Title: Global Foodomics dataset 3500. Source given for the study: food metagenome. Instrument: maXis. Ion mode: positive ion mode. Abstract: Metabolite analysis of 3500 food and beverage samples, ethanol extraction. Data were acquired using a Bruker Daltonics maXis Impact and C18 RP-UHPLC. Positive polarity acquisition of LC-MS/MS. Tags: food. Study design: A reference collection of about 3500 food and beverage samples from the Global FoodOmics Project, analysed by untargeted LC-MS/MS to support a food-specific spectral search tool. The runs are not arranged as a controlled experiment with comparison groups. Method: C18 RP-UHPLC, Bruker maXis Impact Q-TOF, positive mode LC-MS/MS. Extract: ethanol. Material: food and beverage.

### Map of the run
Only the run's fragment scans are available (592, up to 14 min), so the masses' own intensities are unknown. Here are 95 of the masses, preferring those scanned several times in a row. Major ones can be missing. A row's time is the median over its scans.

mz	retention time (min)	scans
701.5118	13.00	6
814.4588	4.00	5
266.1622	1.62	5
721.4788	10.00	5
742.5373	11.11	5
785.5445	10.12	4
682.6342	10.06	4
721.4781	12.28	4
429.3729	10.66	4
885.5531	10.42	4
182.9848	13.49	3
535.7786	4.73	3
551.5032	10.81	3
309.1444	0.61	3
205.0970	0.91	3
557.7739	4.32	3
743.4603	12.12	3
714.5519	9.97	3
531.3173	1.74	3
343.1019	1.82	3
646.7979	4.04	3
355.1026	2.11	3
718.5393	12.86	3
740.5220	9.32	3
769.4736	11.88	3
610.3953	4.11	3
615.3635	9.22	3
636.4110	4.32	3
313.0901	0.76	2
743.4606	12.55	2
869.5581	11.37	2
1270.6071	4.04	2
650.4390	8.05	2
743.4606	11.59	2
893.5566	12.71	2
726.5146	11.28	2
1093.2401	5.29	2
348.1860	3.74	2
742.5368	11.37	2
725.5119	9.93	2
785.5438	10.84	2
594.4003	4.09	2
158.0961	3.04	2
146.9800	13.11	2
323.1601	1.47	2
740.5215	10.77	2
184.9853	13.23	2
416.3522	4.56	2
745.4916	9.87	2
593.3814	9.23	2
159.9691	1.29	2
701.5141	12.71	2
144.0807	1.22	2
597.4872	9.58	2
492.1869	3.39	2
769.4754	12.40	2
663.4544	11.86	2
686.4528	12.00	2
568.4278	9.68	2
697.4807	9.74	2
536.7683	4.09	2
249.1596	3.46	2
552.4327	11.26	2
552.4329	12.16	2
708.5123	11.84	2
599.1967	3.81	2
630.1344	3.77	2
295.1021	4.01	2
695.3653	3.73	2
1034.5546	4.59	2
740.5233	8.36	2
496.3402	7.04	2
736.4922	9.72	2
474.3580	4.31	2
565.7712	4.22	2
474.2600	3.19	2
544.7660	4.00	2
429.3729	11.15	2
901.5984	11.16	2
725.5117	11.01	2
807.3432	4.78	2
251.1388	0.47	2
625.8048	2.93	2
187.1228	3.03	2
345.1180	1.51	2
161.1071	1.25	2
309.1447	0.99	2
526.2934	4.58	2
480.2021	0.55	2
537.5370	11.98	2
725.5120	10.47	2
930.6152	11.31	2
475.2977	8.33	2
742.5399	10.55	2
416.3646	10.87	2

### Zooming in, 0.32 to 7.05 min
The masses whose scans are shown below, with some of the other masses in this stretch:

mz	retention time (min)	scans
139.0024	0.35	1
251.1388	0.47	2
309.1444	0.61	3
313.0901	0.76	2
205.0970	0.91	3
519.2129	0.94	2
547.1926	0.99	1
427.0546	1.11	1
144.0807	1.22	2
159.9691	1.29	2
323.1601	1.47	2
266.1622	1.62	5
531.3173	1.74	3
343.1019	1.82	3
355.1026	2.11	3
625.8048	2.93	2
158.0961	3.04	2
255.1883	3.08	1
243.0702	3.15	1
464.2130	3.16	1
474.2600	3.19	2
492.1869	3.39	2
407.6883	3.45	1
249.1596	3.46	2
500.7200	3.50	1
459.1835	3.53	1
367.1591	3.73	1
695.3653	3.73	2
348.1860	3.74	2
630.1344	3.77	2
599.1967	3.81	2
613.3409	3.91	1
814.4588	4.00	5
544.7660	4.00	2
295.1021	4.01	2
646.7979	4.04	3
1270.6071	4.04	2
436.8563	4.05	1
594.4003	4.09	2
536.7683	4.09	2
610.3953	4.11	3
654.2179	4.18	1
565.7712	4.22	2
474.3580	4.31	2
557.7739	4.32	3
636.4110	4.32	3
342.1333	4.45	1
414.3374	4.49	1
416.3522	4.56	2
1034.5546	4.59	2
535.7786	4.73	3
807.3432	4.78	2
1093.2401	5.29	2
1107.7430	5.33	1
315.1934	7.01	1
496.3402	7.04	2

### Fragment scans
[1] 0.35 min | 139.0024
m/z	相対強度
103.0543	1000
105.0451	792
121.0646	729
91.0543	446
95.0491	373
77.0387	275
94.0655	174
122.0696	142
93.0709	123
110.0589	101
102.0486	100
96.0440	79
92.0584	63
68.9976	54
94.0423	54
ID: Ion formula C6H3O4+; adduct and structure open. This scan alone may not settle the call. Some main peaks are unassigned, so the spectrum may be mixed.

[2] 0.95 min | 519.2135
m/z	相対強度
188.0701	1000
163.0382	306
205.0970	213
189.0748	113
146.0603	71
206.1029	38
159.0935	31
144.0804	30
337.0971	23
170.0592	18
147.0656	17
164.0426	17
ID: Formula candidates: C29H31N2O7+ 0.11. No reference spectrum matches.

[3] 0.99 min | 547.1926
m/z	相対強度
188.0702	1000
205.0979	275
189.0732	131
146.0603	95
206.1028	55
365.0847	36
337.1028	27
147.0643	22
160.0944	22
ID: Formula candidates: C27H35N2O6S2+ 0.08. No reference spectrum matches.

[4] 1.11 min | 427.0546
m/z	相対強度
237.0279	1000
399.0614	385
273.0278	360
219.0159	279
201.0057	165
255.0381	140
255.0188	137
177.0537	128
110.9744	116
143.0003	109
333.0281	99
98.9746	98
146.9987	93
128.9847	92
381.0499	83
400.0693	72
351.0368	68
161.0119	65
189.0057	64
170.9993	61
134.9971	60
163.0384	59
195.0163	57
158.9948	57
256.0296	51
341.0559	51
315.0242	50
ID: Reads as calcium adduct ion (CaC13H22NO10Cl+).

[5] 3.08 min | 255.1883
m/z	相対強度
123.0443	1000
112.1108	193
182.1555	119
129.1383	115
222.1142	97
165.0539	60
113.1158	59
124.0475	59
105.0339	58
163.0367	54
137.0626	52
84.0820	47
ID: Fragments with one fitting formula: 129.1383 C7H17N2+. No formula scored well. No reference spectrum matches.

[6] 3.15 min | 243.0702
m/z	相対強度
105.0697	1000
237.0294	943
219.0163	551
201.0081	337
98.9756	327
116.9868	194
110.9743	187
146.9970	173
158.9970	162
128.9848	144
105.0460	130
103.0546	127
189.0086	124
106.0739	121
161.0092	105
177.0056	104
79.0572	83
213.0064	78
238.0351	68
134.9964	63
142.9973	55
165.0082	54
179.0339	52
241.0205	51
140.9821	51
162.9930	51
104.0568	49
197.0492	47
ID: Fragments with one fitting formula: 105.0697 C8H9+, 103.0546 C8H7+. No formula scored well. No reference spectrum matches.

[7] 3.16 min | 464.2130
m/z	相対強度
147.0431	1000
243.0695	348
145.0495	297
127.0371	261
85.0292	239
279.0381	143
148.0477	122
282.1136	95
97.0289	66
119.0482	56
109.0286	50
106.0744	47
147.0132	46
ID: C20H34NO11+; most likely C20H30O11 as [M+NH4]+. No structure assigned. This scan alone may not settle the call.
Assigned peaks:
- 85.0292 C4H5O2+
- 97.0289 C5H5O2+
- 109.0286 C6H5O2+
- 119.0482 C8H7O+
- 145.0495 C6H9O4+
- 147.0431 C9H7O2+
Possible structures for C20H30O11 [M+NH4]+ (probability):
- OCC1OC(OCC2OC(OCCc3ccccc3)C(O)C(O)C2O)C(O)C(O)C1O: 0.11
- Phenethyl sophoroside, OCC1OC(OC2C(OCCc3ccccc3)OC(CO)C(O)C2O)C(O)C(O)C1O: 0.06
- none of these: 0.83

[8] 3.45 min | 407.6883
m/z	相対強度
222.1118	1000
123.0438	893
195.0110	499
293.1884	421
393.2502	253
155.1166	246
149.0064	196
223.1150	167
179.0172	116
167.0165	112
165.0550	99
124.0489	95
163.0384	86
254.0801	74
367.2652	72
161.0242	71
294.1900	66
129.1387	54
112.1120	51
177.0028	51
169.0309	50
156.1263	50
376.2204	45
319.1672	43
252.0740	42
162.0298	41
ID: Fragments with one fitting formula: 129.1387 C7H17N2+, 123.0438 C7H7O2+, 112.1120 C7H14N+. No formula scored well. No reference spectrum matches.

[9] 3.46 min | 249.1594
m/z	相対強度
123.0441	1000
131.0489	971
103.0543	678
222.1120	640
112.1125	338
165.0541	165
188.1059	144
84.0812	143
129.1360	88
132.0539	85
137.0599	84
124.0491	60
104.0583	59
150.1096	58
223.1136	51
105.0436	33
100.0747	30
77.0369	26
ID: Formula candidates: C14H21N2O2+ 0.83. The first would be C14H20N2O2 as [M+H]+. Assuming C14H21N2O2+: assigned product ions: 188.1059 C12H14NO+, 137.0599 C8H9O2+, 131.0489 C9H7O+, 123.0441 C7H7O2+, 112.1125 C7H14N+, 103.0543 C8H7+, 84.0812 C5H10N+. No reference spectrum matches.

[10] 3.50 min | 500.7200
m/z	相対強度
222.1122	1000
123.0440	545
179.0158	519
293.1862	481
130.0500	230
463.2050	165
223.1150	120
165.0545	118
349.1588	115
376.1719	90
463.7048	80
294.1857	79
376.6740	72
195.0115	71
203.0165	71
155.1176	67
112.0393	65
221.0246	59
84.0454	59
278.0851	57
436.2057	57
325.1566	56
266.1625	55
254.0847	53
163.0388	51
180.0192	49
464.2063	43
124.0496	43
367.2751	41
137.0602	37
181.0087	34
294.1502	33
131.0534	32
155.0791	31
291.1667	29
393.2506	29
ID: Fragments with one fitting formula: 130.0500 C5H8NO3+, 123.0440 C7H7O2+, 112.0393 C5H6NO2+. No formula scored well. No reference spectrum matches.

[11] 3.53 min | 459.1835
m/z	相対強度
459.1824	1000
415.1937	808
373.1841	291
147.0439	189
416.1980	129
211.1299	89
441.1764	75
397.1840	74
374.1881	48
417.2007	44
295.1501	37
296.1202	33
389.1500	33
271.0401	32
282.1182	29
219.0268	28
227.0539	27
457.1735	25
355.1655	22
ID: C19H32NaO11+; most likely C19H32O11 as [M+Na]+. No structure assigned.
Assigned peaks:
- 147.0439 C9H7O2+
- 211.1299 C10H20NaO3+
- 295.1501 C14H24NaO5+
- 373.1841 C16H30NaO8+ loss of C3H2O3
- 397.1840 C18H30NaO8+ loss of CH2O3
- 415.1937 C18H32NaO9+ loss of CO2
- 459.1824 C19H32NaO11+ (precursor)

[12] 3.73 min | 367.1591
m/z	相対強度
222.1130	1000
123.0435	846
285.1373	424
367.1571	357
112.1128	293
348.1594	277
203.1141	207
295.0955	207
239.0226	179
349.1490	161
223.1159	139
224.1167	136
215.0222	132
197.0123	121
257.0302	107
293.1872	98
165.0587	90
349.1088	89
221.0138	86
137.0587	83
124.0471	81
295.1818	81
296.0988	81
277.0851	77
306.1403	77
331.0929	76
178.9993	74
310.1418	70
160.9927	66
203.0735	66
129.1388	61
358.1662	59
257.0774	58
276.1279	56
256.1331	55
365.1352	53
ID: Mass differences fit H2O to 349.1490. Fragments with one fitting formula: 129.1388 C7H17N2+. No formula scored well. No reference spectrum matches.

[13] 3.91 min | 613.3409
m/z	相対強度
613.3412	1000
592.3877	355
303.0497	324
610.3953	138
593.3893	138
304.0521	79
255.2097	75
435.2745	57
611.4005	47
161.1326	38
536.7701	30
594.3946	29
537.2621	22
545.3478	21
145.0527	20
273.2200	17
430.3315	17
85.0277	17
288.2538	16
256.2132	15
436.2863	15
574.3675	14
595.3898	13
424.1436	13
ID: Ion formula C26H54NaO14+; adduct and structure open. This ion alone may not settle the call.

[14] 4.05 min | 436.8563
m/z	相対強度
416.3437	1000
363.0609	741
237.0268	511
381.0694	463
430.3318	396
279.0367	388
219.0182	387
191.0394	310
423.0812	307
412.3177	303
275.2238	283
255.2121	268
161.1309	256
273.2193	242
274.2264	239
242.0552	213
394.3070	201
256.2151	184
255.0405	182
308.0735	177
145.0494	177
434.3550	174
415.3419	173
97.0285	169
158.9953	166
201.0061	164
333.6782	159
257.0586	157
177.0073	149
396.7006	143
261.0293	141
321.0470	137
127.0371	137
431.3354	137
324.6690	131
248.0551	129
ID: Fragments with one fitting formula: 97.0285 C5H5O2+. No formula scored well. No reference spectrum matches.

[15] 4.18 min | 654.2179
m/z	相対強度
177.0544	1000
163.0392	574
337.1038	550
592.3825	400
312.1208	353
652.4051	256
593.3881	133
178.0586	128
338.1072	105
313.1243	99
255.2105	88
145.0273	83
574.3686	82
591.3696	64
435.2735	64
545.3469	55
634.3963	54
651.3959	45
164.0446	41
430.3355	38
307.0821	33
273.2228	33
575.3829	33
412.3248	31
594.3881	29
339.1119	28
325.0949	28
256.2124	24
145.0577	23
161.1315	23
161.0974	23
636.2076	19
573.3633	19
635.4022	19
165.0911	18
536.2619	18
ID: Tentative composition C33H36NO13+.
Assigned peaks:
- 163.0392 C9H7O3+
- 177.0544 C10H9O3+
- 255.2105 C19H27+
- 312.1208 C15H20O7+•

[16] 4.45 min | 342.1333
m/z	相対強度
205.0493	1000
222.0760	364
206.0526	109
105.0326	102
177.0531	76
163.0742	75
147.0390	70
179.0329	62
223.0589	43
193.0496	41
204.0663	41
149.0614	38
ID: Likely O=C1CC(c2ccc(O)cc2)Oc2cc(O)c(C3CCCN3)c(O)c21 (C19H19NO5, [M+H]+).
Assigned peaks:
- 105.0326 C7H5O+ benzoyl
- 163.0742 C10H11O2+
- 179.0329 C9H7O4+
- 193.0496 C10H9O4+
- 204.0663 C11H10NO3+
- 205.0493 C11H9O4+
- 222.0760 C11H12NO4+
- 223.0589 C11H11O5+
Possible structures for C19H19NO5 [M+H]+ (probability):
- O=C1CC(c2ccc(O)cc2)Oc2cc(O)c(C3CCCN3)c(O)c21: 0.75
- none of these: 0.25

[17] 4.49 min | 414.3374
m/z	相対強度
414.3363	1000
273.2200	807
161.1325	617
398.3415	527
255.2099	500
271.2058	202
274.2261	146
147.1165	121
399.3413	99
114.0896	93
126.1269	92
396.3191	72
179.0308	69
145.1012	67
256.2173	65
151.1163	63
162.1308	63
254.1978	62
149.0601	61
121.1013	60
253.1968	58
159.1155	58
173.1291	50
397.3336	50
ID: [M+H]+ of C27H43NO2; best candidate, uncertain: Solasodine, CC1CCC2(NC1)OC1CC3C4CC=C5CC(O)CCC5(C)C4CCC3(C)C1C2C.
Assigned peaks:
- 121.1013 C9H13+
- 126.1269 C8H16N+
- 145.1012 C11H13+
- 147.1165 C11H15+
- 149.0601 C9H9O2+
- 161.1325 C12H17+
- 255.2099 C19H27+
- 271.2058 C19H27O+
- 273.2200 C19H29O+
- 414.3363 C27H44NO2+ (precursor)
Possible structures for C27H43NO2 [M+H]+ (probability):
- Solasodine, CC1CCC2(NC1)OC1CC3C4CC=C5CC(O)CCC5(C)C4CCC3(C)C1C2C: 0.59
- CC1CCC2(NC1)OC1CC3C4CCC5CCC=C(O)C5(C)C4CCC3(C)C1C2C: 0.03
- none of these: 0.38

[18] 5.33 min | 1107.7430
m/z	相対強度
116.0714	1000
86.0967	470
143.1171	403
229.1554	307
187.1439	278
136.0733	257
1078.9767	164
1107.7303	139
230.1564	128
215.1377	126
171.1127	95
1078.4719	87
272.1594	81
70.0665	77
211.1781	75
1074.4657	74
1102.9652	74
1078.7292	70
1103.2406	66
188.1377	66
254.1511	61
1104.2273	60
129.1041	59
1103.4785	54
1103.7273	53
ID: Fragments with one fitting formula: 171.1127 C8H15N2O2+, 86.0967 C5H12N+. No formula scored well. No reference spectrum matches.

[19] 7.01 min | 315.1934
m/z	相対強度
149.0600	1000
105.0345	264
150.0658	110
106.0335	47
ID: [M+Na]+ of C18H28O3; best candidate, uncertain: 2-nonoxyethyl benzoate, CCCCCCCCCOCCOC(=O)c1ccccc1.
Assigned peaks:
- 149.0600 C9H9O2+
Possible structures for C18H28O3 [M+Na]+ (probability):
- 2-nonoxyethyl benzoate, CCCCCCCCCOCCOC(=O)c1ccccc1: 0.68
- none of these: 0.32

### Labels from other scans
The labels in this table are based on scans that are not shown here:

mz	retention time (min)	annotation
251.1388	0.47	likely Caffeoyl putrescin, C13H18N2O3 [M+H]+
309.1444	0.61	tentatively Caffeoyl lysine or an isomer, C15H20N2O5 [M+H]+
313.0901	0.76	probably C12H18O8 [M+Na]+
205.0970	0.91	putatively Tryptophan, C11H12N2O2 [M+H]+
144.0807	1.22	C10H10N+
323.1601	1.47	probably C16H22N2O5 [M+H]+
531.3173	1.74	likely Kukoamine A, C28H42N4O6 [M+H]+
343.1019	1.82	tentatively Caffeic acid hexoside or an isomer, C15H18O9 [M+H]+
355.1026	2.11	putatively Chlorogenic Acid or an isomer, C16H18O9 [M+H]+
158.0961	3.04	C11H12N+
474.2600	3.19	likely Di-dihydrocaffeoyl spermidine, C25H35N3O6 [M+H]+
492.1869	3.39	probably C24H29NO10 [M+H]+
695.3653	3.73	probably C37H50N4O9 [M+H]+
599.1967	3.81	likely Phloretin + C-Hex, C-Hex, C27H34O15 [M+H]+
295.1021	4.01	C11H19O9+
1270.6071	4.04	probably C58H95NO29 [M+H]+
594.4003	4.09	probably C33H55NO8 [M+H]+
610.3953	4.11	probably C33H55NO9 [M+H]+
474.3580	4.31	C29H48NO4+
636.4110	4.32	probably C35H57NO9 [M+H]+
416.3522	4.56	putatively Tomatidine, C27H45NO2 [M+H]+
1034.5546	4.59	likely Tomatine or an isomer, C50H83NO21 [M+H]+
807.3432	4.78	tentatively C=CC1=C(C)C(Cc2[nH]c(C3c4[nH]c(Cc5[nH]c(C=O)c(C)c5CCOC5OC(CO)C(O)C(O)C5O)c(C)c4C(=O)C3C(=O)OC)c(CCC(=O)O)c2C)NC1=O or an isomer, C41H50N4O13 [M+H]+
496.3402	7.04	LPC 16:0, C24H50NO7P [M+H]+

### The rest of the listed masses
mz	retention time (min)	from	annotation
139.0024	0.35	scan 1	probably C6H3O4+ (the spectrum may be mixed)
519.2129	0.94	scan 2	unlabelled
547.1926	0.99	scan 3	unlabelled
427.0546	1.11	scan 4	probably a calcium adduct ion
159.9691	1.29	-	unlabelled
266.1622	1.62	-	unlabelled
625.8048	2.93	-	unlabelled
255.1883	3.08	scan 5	unlabelled
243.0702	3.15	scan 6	unlabelled
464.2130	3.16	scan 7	probably C20H30O11 [M+NH4]+
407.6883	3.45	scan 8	unlabelled
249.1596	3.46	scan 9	unlabelled
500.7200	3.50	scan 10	unlabelled
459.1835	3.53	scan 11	probably C19H32O11 [M+Na]+
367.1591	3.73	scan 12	unlabelled
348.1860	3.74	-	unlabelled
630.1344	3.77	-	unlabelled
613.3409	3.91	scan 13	probably C26H54NaO14+
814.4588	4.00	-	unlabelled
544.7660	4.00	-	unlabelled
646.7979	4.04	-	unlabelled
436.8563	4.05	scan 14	unlabelled
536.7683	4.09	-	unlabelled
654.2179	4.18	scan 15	tentatively C33H36NO13+
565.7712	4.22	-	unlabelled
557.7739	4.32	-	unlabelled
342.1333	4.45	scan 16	likely O=C1CC(c2ccc(O)cc2)Oc2cc(O)c(C3CCCN3)c(O)c21, C19H19NO5 [M+H]+
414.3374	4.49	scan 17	tentatively Solasodine, C27H43NO2 [M+H]+
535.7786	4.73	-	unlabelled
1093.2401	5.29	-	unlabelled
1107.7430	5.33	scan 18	unlabelled
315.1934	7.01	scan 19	tentatively 2-nonoxyethyl benzoate, C18H28O3 [M+Na]+, usually a lab contaminant